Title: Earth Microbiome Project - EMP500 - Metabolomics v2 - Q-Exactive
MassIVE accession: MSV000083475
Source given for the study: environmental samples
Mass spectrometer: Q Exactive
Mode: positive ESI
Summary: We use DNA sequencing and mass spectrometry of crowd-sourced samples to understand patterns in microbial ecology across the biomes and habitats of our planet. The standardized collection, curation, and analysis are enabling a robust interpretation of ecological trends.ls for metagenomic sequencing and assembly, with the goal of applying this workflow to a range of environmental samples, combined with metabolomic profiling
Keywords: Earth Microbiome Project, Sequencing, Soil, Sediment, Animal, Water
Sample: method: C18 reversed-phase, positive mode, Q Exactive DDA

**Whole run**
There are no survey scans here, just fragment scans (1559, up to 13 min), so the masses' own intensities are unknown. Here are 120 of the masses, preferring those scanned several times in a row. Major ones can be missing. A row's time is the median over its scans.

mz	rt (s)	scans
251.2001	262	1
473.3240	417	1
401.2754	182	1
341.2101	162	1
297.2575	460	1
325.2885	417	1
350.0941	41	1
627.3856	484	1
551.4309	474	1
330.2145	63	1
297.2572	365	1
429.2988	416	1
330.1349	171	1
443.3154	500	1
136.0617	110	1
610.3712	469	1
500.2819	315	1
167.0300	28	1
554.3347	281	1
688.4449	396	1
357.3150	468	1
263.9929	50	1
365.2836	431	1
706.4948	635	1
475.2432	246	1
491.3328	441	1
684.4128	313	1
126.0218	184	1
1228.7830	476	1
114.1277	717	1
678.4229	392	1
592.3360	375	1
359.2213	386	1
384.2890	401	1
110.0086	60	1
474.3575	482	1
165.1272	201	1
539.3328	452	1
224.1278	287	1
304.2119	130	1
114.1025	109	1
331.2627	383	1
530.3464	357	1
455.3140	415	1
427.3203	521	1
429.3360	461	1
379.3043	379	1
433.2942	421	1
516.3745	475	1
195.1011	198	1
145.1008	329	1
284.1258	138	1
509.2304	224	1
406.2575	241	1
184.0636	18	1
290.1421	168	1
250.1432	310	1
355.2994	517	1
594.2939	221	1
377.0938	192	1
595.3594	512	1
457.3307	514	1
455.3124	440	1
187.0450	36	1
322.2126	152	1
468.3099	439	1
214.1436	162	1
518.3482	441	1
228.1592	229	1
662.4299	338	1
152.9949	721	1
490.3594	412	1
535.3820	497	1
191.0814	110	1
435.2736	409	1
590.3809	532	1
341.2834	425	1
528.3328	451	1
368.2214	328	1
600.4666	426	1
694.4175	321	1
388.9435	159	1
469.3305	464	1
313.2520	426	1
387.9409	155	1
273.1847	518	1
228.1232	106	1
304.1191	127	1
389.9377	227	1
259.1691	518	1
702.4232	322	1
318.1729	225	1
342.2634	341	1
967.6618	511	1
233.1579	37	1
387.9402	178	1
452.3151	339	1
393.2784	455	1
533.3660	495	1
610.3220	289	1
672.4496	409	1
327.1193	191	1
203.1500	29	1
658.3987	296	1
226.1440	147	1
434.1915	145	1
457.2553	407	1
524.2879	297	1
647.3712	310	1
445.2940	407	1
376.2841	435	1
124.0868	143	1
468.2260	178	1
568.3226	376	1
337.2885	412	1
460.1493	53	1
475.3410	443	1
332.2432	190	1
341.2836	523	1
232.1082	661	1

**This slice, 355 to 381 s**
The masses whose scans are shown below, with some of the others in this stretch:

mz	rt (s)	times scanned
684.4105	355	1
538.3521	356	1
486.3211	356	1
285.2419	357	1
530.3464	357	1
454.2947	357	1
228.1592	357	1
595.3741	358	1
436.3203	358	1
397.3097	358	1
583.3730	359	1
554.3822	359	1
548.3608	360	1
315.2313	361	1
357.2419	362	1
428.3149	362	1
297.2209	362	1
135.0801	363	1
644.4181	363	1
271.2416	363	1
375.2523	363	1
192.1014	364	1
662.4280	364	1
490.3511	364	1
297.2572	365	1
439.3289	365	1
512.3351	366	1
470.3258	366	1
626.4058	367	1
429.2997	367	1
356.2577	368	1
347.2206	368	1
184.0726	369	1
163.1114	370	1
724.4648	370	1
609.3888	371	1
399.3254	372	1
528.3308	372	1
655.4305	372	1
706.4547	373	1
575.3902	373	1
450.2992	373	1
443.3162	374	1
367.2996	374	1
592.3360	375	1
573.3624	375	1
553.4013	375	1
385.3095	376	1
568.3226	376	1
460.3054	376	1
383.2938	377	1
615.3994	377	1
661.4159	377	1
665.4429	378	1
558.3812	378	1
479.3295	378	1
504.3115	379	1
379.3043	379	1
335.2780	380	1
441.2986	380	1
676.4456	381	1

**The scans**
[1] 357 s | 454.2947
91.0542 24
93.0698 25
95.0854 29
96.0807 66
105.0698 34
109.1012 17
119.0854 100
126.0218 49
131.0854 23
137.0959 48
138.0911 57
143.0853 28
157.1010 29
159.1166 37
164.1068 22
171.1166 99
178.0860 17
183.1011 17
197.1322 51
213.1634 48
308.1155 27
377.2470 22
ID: The ion is C28H40NO4+.
Peak formulas, by exact mass: 91.0542 = C7H7+ | 93.0698 = C7H9+ | 95.0854 = C7H11+ | 96.0807 = C6H10N+ | 105.0698 = C8H9+ | 109.1012 = C8H13+ | 119.0854 = C9H11+ | 131.0854 = C10H11+ | 137.0959 = C9H13O+ | 138.0911 = C8H12NO+ | 143.0853 = C11H11+ | 157.1010 = C12H13+ | 159.1166 = C12H15+ | 164.1068 = C10H14NO+ | 171.1166 = C13H15+ | 178.0860 = C10H12NO2+ | 183.1011 = C10H15O3+ | 197.1322 = C15H17+ | 213.1634 = C16H21+ | 377.2470 = C26H33O2+ loss of C2H7NO2

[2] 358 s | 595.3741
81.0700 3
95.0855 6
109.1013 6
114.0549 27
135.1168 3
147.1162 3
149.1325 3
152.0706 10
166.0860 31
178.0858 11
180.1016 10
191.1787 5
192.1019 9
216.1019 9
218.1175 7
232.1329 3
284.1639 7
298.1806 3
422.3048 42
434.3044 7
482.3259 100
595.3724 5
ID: Likely formula C35H50N2O6 ([M+H]+, ion C35H51N2O6+).
Peak formulas, by exact mass: 95.0855 = C7H11+ | 109.1013 = C8H13+ | 114.0549 = C5H8NO2+ | 152.0706 = C8H10NO2+ | 166.0860 = C9H12NO2+ | 178.0858 = C10H12NO2+ | 180.1016 = C10H14NO2+ | 191.1787 = C14H23+ | 192.1019 = C11H14NO2+ | 216.1019 = C13H14NO2+ | 218.1175 = C13H16NO2+ | 284.1639 = C18H22NO2+ | 422.3048 = C28H40NO2+ | 434.3044 = C29H40NO2+ | 482.3259 = C30H44NO4+ | 595.3724 = precursor

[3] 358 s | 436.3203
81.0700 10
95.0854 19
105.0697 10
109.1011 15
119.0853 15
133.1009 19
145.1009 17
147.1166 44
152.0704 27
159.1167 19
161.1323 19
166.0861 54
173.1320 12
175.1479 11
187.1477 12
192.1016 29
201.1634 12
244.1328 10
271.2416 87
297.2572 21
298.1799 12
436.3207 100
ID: Ion formula probably C29H42NO2+. Possibly formed in the source.
Peak formulas, by exact mass: 81.0700 = C6H9+ | 95.0854 = C7H11+ | 105.0697 = C8H9+ | 109.1011 = C8H13+ | 119.0853 = C9H11+ | 145.1009 = C11H13+ | 147.1166 = C11H15+ | 152.0704 = C8H10NO2+ | 159.1167 = C12H15+ | 161.1323 = C12H17+ | 166.0861 = C9H12NO2+ | 173.1320 = C13H17+ | 175.1479 = C13H19+ | 187.1477 = C14H19+ | 192.1016 = C11H14NO2+ | 201.1634 = C15H21+ | 244.1328 = C15H18NO2+ | 271.2416 = C20H31+ | 297.2572 = C22H33+ | 298.1799 = C19H24NO2+ | 436.3207 = precursor

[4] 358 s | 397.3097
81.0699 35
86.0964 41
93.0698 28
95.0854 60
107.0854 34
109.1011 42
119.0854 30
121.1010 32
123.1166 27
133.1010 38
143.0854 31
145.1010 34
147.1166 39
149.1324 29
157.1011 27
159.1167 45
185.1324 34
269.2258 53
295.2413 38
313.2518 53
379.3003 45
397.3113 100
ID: Low-mass fragments fit 159.1167 C12H15+, 157.1011 C12H13+, 149.1324 C11H17+, 147.1166 C11H15+, 145.1010 C11H13+, 143.0854 C11H11+, 119.0854 C9H11+, 109.1011 C8H13+, 107.0854 C8H11+, 95.0854 C7H11+, 93.0698 C7H9+, 86.0964 C5H12N+, 81.0699 C6H9+. Often a marker: 86.0964 (leucine or isoleucine immonium); isomers are possible. Formula: undetermined. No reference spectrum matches.

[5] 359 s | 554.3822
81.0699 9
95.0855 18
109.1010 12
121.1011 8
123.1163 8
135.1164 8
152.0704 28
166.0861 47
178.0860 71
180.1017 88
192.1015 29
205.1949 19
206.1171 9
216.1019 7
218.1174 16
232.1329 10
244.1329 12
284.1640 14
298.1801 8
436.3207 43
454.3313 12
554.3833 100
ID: The ion is C34H52NO5+.
Peak formulas, by exact mass: 81.0699 = C6H9+ | 95.0855 = C7H11+ | 109.1010 = C8H13+ | 152.0704 = C8H10NO2+ | 166.0861 = C9H12NO2+ | 178.0860 = C10H12NO2+ | 180.1017 = C10H14NO2+ | 192.1015 = C11H14NO2+ | 205.1949 = C15H25+ | 206.1171 = C12H16NO2+ | 216.1019 = C13H14NO2+ | 218.1174 = C13H16NO2+ | 232.1329 = C14H18NO2+ | 244.1329 = C15H18NO2+ | 284.1640 = C18H22NO2+ | 298.1801 = C19H24NO2+ | 436.3207 = C29H42NO2+ | 454.3313 = C29H44NO3+ | 554.3833 = precursor

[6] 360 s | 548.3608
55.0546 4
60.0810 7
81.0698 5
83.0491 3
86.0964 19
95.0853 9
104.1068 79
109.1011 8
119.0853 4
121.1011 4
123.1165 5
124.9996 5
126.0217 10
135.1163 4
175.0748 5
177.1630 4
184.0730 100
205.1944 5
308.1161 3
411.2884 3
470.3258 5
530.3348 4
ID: Low-mass fragments fit 109.1011 C8H13+, 104.1068 C5H14NO+, 95.0853 C7H11+, 86.0964 C5H12N+, 81.0698 C6H9+, 60.0810 C3H10N+. Often a marker: 104.1068 (choline); isomers are possible. Formula: undetermined. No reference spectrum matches.

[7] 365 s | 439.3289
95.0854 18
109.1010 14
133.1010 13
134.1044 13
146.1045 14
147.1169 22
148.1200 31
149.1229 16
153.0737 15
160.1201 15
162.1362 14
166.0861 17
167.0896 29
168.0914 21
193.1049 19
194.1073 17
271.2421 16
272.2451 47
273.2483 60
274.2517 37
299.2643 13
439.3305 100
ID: Low-mass fragments fit 147.1169 C11H15+, 109.1010 C8H13+, 95.0854 C7H11+. Formula: undetermined. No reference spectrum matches.

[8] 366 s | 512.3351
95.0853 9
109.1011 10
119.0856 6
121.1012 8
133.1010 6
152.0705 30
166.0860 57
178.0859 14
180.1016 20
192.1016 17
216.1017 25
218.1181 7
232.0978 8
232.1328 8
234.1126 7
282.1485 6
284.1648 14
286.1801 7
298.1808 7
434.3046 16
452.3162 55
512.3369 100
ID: Low-mass fragments fit 152.0705 C8H10NO2+, 119.0856 C9H11+, 109.1011 C8H13+, 95.0853 C7H11+. Tentative formulas, best first: C31H46NO5+ 0.31. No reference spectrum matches.

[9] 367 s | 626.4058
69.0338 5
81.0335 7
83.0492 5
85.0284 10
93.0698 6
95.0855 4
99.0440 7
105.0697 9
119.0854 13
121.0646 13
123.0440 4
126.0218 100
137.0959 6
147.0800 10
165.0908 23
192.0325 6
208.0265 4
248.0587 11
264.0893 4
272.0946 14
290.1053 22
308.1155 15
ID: Low-mass fragments fit 137.0959 C9H13O+, 121.0646 C8H9O+, 119.0854 C9H11+, 105.0697 C8H9+, 99.0440 C5H7O2+, 93.0698 C7H9+, 85.0284 C4H5O2+, 83.0492 C5H7O+, 81.0335 C5H5O+, 69.0338 C4H5O+. Tentative formulas, best first: C34H60NO7S+ 0.09. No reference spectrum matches.

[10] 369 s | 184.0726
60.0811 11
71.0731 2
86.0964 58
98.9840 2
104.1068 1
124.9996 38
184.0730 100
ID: The ion is C5H15NO4P+.
Peak formulas, by exact mass: 60.0811 = C3H10N+ | 86.0964 = C5H12N+ loss of H3PO4 | 98.9840 = H4O4P+ loss of C5H11N | 124.9996 = C2H6O4P+ loss of C3H9N | 184.0730 = precursor

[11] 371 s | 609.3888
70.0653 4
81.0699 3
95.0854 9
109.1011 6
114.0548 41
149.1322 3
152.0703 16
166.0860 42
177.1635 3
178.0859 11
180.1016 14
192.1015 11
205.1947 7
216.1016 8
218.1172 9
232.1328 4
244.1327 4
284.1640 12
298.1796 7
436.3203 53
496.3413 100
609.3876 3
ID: Likely formula C36H52N2O6 ([M+H]+, ion C36H53N2O6+).
Peak formulas, by exact mass: 95.0854 = C7H11+ | 109.1011 = C8H13+ | 114.0548 = C5H8NO2+ | 152.0703 = C8H10NO2+ | 166.0860 = C9H12NO2+ | 178.0859 = C10H12NO2+ | 180.1016 = C10H14NO2+ | 192.1015 = C11H14NO2+ | 205.1947 = C15H25+ | 216.1016 = C13H14NO2+ | 218.1172 = C13H16NO2+ | 232.1328 = C14H18NO2+ | 284.1640 = C18H22NO2+ | 298.1796 = C19H24NO2+ | 436.3203 = C29H42NO2+ | 496.3413 = C31H46NO4+ | 609.3876 = precursor

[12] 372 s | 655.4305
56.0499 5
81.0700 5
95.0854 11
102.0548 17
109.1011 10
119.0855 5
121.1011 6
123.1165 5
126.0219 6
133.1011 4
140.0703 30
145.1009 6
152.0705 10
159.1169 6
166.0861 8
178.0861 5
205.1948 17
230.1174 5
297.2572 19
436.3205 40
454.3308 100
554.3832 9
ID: Ion formula probably C38H59N2O7+.
Peak formulas, by exact mass: 56.0499 = C3H6N+ | 81.0700 = C6H9+ | 95.0854 = C7H11+ | 102.0548 = C4H8NO2+ | 109.1011 = C8H13+ | 119.0855 = C9H11+ | 140.0703 = C7H10NO2+ | 145.1009 = C11H13+ | 152.0705 = C8H10NO2+ | 159.1169 = C12H15+ | 166.0861 = C9H12NO2+ | 178.0861 = C10H12NO2+ | 205.1948 = C15H25+ | 230.1174 = C14H16NO2+ | 297.2572 = C22H33+ | 436.3205 = C29H42NO2+ | 454.3308 = C29H44NO3+ | 554.3832 = C34H52NO5+

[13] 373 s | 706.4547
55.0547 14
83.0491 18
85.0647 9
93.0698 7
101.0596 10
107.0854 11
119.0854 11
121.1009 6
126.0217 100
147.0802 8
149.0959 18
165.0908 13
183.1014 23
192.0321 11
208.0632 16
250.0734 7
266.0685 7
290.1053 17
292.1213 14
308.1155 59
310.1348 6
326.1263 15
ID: Tentative formulas, best first: C36H68NO10S+ 0.65. Assuming C36H68NO10S+: peaks explained: 326.1263 C12H24NO7S+, 308.1155 C12H22NO6S+, 292.1213 C12H22NO5S+, 290.1053 C12H20NO5S+, 266.0685 C9H16NO6S+, 250.0734 C9H16NO5S+, 208.0632 C7H14NO4S+, 192.0321 C6H10NO4S+, 183.1014 C10H15O3+, 165.0908 C10H13O2+, 149.0959 C10H13O+, 147.0802 C10H11O+, 119.0854 C9H11+, 107.0854 C8H11+, 101.0596 C5H9O2+, 93.0698 C7H9+, 85.0647 C5H9O+, 83.0491 C5H7O+, 55.0547 C4H7+. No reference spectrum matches.

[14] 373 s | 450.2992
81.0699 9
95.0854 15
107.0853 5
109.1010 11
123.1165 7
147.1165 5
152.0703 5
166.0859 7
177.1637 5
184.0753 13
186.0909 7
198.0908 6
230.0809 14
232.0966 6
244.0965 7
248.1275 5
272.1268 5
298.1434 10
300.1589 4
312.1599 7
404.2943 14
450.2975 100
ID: Precursor ion composition C29H40NO3+; no structure assigned.
Peak formulas, by exact mass: 81.0699 = C6H9+ | 95.0854 = C7H11+ | 107.0853 = C8H11+ | 109.1010 = C8H13+ | 147.1165 = C11H15+ | 152.0703 = C8H10NO2+ | 166.0859 = C9H12NO2+ | 177.1637 = C13H21+ | 184.0753 = C12H10NO+ | 186.0909 = C12H12NO+ | 198.0908 = C13H12NO+ | 230.0809 = C13H12NO3+ | 232.0966 = C13H14NO3+ | 244.0965 = C14H14NO3+ | 248.1275 = C14H18NO3+ | 272.1268 = C16H18NO3+ | 298.1434 = C18H20NO3+ | 300.1589 = C18H22NO3+ | 312.1599 = C19H22NO3+ | 404.2943 = C28H38NO+ loss of CH2O2 | 450.2975 = precursor

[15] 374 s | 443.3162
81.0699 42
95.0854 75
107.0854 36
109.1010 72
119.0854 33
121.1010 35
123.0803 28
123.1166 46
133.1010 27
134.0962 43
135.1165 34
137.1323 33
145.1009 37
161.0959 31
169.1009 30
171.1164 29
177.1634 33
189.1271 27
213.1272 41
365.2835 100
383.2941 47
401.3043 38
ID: The ion is C28H43O4+.
Peak formulas, by exact mass: 81.0699 = C6H9+ | 95.0854 = C7H11+ | 107.0854 = C8H11+ | 109.1010 = C8H13+ | 119.0854 = C9H11+ | 123.0803 = C8H11O+ | 137.1323 = C10H17+ | 145.1009 = C11H13+ | 161.0959 = C11H13O+ | 169.1009 = C13H13+ | 171.1164 = C13H15+ | 177.1634 = C13H21+ | 189.1271 = C13H17O+ | 213.1272 = C15H17O+ | 365.2835 = C26H37O+ loss of C2H6O3 | 383.2941 = C26H39O2+ loss of C2H4O2 | 401.3043 = C26H41O3+ loss of C2H2O

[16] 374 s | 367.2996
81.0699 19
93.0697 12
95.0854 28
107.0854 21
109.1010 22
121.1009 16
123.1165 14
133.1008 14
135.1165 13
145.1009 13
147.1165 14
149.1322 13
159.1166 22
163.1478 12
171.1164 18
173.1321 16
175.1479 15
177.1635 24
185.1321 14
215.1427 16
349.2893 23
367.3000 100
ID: The ion is C26H39O+.
Peak formulas, by exact mass: 81.0699 = C6H9+ | 93.0697 = C7H9+ | 95.0854 = C7H11+ | 107.0854 = C8H11+ | 109.1010 = C8H13+ | 145.1009 = C11H13+ | 147.1165 = C11H15+ | 149.1322 = C11H17+ | 159.1166 = C12H15+ | 163.1478 = C12H19+ | 171.1164 = C13H15+ | 173.1321 = C13H17+ | 175.1479 = C13H19+ | 177.1635 = C13H21+ | 185.1321 = C14H17+ | 215.1427 = C15H19O+ | 349.2893 = C26H37+ loss of H2O | 367.3000 = precursor

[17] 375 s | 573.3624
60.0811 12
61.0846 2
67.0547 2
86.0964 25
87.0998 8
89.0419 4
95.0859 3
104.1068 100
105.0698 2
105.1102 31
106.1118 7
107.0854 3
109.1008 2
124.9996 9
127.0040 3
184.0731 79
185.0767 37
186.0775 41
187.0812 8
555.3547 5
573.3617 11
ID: Low-mass fragments fit 104.1068 C5H14NO+, 86.0964 C5H12N+, 60.0811 C3H10N+. Often a marker: 104.1068 (choline); isomers are possible. Formula: undetermined. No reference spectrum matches.

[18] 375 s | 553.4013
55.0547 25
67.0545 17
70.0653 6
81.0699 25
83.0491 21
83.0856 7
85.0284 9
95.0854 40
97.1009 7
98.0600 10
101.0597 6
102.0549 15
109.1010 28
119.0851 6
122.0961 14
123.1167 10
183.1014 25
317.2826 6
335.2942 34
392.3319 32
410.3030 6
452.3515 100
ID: Likely formula C34H52N2O4 ([M+H]+, ion C34H53N2O4+).
Peak formulas, by exact mass: 55.0547 = C4H7+ | 67.0545 = C5H7+ | 70.0653 = C4H8N+ | 81.0699 = C6H9+ | 83.0491 = C5H7O+ | 83.0856 = C6H11+ | 85.0284 = C4H5O2+ | 95.0854 = C7H11+ | 97.1009 = C7H13+ | 98.0600 = C5H8NO+ | 101.0597 = C5H9O2+ | 102.0549 = C4H8NO2+ | 109.1010 = C8H13+ | 119.0851 = C9H11+ | 122.0961 = C8H12N+ | 183.1014 = C10H15O3+ | 317.2826 = C22H37O+ | 335.2942 = C22H39O2+ | 392.3319 = C28H42N+ | 452.3515 = C30H46NO2+

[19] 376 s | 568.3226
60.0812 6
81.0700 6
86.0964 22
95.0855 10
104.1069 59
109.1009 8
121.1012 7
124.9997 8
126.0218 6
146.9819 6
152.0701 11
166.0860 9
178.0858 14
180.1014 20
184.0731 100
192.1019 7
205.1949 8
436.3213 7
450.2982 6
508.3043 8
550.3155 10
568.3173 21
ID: A weak lead: PC 18:1;O2, C26H50NO10P, [M+H]+.
Peak formulas, by exact mass: 60.0812 = C3H10N+ | 81.0700 = C6H9+ | 86.0964 = C5H12N+ | 95.0855 = C7H11+ | 104.1069 = C5H14NO+ | 109.1009 = C8H13+ | 124.9997 = C2H6O4P+ | 152.0701 = C8H10NO2+ | 166.0860 = C9H12NO2+ | 178.0858 = C10H12NO2+ | 180.1014 = C10H14NO2+ | 184.0731 = C5H15NO4P+ | 192.1019 = C11H14NO2+ | 205.1949 = C15H25+ | 450.2982 = C22H45NO6P+ | 508.3043 = C24H47NO8P+ loss of C2H4O2 | 550.3155 = C26H49NO9P+ loss of H2O | 568.3173 = precursor

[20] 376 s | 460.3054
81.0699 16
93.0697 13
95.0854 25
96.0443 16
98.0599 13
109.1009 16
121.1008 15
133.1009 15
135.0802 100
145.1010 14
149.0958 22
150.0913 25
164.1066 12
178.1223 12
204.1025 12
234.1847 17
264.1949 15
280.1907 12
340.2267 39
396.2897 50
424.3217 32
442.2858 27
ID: The ion is C27H42NO5+.
Peak formulas, by exact mass: 81.0699 = C6H9+ | 93.0697 = C7H9+ | 95.0854 = C7H11+ | 96.0443 = C5H6NO+ | 98.0599 = C5H8NO+ | 109.1009 = C8H13+ | 135.0802 = C9H11O+ | 145.1010 = C11H13+ | 149.0958 = C10H13O+ | 150.0913 = C9H12NO+ | 164.1066 = C10H14NO+ | 178.1223 = C11H16NO+ | 204.1025 = C12H14NO2+ | 234.1847 = C15H24NO+ | 264.1949 = C16H26NO2+ | 280.1907 = C16H26NO3+ | 340.2267 = C22H30NO2+ | 396.2897 = C26H38NO2+ loss of CH2O2 + H2O

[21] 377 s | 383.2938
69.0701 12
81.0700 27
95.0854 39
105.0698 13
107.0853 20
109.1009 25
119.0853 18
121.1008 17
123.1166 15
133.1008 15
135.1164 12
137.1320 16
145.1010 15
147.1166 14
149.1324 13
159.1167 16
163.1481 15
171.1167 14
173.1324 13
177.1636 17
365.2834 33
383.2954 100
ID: The ion is C26H39O2+.
Peak formulas, by exact mass: 69.0701 = C5H9+ | 81.0700 = C6H9+ | 95.0854 = C7H11+ | 105.0698 = C8H9+ | 107.0853 = C8H11+ | 109.1009 = C8H13+ | 119.0853 = C9H11+ | 137.1320 = C10H17+ | 145.1010 = C11H13+ | 147.1166 = C11H15+ | 149.1324 = C11H17+ | 159.1167 = C12H15+ | 163.1481 = C12H19+ | 171.1167 = C13H15+ | 173.1324 = C13H17+ | 177.1636 = C13H21+ | 365.2834 = C26H37O+ loss of H2O | 383.2954 = precursor

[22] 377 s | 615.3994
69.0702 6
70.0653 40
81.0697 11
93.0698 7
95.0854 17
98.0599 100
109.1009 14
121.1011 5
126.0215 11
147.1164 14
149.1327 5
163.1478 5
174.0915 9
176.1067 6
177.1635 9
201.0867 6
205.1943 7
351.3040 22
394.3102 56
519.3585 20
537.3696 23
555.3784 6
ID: Likely formula C35H54N2O7 ([M+H]+, ion C35H55N2O7+).
Structure candidates for C35H54N2O7 [M+H]+, most likely first: COC(=O)C=C1CC2CC(=O)OC(C=CCCCCNC(=O)N3CCCC3)C(C)C=CC(C)CC3CCCC(CC(C1)O2)O3, p=0.10 | something else, p=0.90
Peak formulas, by exact mass: 69.0702 = C5H9+ | 70.0653 = C4H8N+ | 81.0697 = C6H9+ | 93.0698 = C7H9+ | 95.0854 = C7H11+ | 98.0599 = C5H8NO+ | 109.1009 = C8H13+ | 147.1164 = C11H15+ | 149.1327 = C11H17+ | 163.1478 = C12H19+ | 174.0915 = C11H12NO+ | 176.1067 = C11H14NO+ | 177.1635 = C13H21+ | 201.0867 = C8H13N2O4+ | 205.1943 = C15H25+ | 351.3040 = C26H39+ | 394.3102 = C27H40NO+ | 519.3585 = C33H47N2O3+ | 537.3696 = C33H49N2O4+ loss of C2H6O3 | 555.3784 = C33H51N2O5+ loss of C2H4O2

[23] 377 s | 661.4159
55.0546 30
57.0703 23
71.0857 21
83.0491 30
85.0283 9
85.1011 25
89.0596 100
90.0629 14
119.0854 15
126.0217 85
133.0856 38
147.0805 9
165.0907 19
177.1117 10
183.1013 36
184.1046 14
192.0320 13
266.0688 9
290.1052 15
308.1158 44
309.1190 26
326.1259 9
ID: Low-mass fragments fit 119.0854 C9H11+, 89.0596 C4H9O2+, 85.1011 C6H13+, 85.0283 C4H5O2+, 83.0491 C5H7O+, 71.0857 C5H11+, 57.0703 C4H9+, 55.0546 C4H7+. Often a marker: 89.0596 (polyethylene glycol unit); isomers are possible. Formula: undetermined. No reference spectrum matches.

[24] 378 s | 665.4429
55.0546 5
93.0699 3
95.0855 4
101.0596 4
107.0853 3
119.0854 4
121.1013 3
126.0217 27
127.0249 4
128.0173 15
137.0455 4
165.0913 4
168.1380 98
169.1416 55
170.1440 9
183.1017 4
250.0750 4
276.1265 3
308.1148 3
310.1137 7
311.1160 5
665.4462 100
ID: Low-mass fragments fit 168.1380 C10H18NO+, 55.0546 C4H7+. Formula: undetermined. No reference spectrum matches.

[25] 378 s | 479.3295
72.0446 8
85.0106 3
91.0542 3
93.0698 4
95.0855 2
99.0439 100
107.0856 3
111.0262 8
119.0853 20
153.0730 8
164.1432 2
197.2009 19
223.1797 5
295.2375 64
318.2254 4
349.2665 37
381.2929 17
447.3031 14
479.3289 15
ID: Formula only (level 4): C27H46N2O3S, [M+H]+.
Peak formulas, by exact mass: 72.0446 = C3H6NO+ | 99.0439 = C5H7O2+ | 111.0262 = C6H7S+ | 119.0853 = C9H11+ | 153.0730 = C9H13S+ | 197.2009 = C12H25N2+ | 223.1797 = C13H23N2O+ | 295.2375 = C17H31N2O2+ | 318.2254 = C20H32NS+ | 349.2665 = C21H37N2S+ | 381.2929 = C22H41N2OS+ loss of C5H6O2 | 447.3031 = C26H43N2O2S+ loss of CH4O | 479.3289 = precursor

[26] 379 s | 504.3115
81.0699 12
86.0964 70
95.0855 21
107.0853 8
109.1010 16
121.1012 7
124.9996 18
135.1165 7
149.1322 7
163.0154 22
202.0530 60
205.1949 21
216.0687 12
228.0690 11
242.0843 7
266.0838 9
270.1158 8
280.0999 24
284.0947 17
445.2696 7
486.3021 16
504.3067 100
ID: Precursor loses H2O to 486.3021. Low-mass fragments fit 149.1322 C11H17+, 109.1010 C8H13+, 107.0853 C8H11+, 95.0855 C7H11+, 86.0964 C5H12N+, 81.0699 C6H9+. Formula: undetermined. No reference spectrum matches.

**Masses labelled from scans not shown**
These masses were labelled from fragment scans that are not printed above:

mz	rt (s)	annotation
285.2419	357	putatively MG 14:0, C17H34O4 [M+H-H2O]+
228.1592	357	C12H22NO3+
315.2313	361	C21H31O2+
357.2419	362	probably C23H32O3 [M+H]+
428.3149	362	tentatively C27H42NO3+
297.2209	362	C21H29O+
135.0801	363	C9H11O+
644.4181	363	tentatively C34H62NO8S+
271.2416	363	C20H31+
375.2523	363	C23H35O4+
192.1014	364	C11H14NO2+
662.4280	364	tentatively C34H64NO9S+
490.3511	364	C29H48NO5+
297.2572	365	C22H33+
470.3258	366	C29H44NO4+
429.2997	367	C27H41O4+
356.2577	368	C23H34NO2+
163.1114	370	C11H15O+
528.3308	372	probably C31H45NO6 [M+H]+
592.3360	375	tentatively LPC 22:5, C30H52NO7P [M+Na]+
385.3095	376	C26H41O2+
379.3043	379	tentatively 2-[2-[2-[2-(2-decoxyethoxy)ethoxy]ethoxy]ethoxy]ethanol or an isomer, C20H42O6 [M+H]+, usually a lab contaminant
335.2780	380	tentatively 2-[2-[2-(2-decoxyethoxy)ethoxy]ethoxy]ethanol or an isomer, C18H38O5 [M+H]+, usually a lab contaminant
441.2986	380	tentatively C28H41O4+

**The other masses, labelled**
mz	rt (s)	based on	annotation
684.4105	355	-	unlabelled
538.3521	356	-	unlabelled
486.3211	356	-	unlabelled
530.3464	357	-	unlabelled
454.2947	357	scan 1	C28H40NO4+
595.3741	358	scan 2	probably C35H50N2O6 [M+H]+
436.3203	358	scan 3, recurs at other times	tentatively C29H42NO2+ (perhaps background, or a peak's tail)
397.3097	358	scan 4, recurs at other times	unlabelled (perhaps background, or a peak's tail)
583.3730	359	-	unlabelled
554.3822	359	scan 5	C34H52NO5+
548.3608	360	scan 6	unlabelled
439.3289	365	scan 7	unlabelled
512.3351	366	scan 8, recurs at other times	unlabelled (perhaps background, or a peak's tail)
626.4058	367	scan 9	unlabelled
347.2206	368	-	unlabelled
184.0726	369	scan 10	C5H15NO4P+
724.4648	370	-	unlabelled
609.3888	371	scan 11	probably C36H52N2O6 [M+H]+
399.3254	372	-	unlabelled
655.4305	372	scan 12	tentatively C38H59N2O7+
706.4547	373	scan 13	unlabelled
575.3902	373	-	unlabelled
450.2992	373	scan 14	C29H40NO3+
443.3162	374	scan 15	C28H43O4+
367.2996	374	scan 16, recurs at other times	C26H39O+ (perhaps background, or a peak's tail)
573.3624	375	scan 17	unlabelled
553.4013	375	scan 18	probably C34H52N2O4 [M+H]+
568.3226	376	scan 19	tentatively PC 18:1;O2, C26H50NO10P [M+H]+
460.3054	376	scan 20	C27H42NO5+
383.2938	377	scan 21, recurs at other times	C26H39O2+ (perhaps background, or a peak's tail)
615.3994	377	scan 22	probably C35H54N2O7 [M+H]+
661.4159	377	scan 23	unlabelled
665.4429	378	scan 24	unlabelled
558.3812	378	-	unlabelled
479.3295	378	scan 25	probably C27H46N2O3S [M+H]+
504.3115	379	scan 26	unlabelled
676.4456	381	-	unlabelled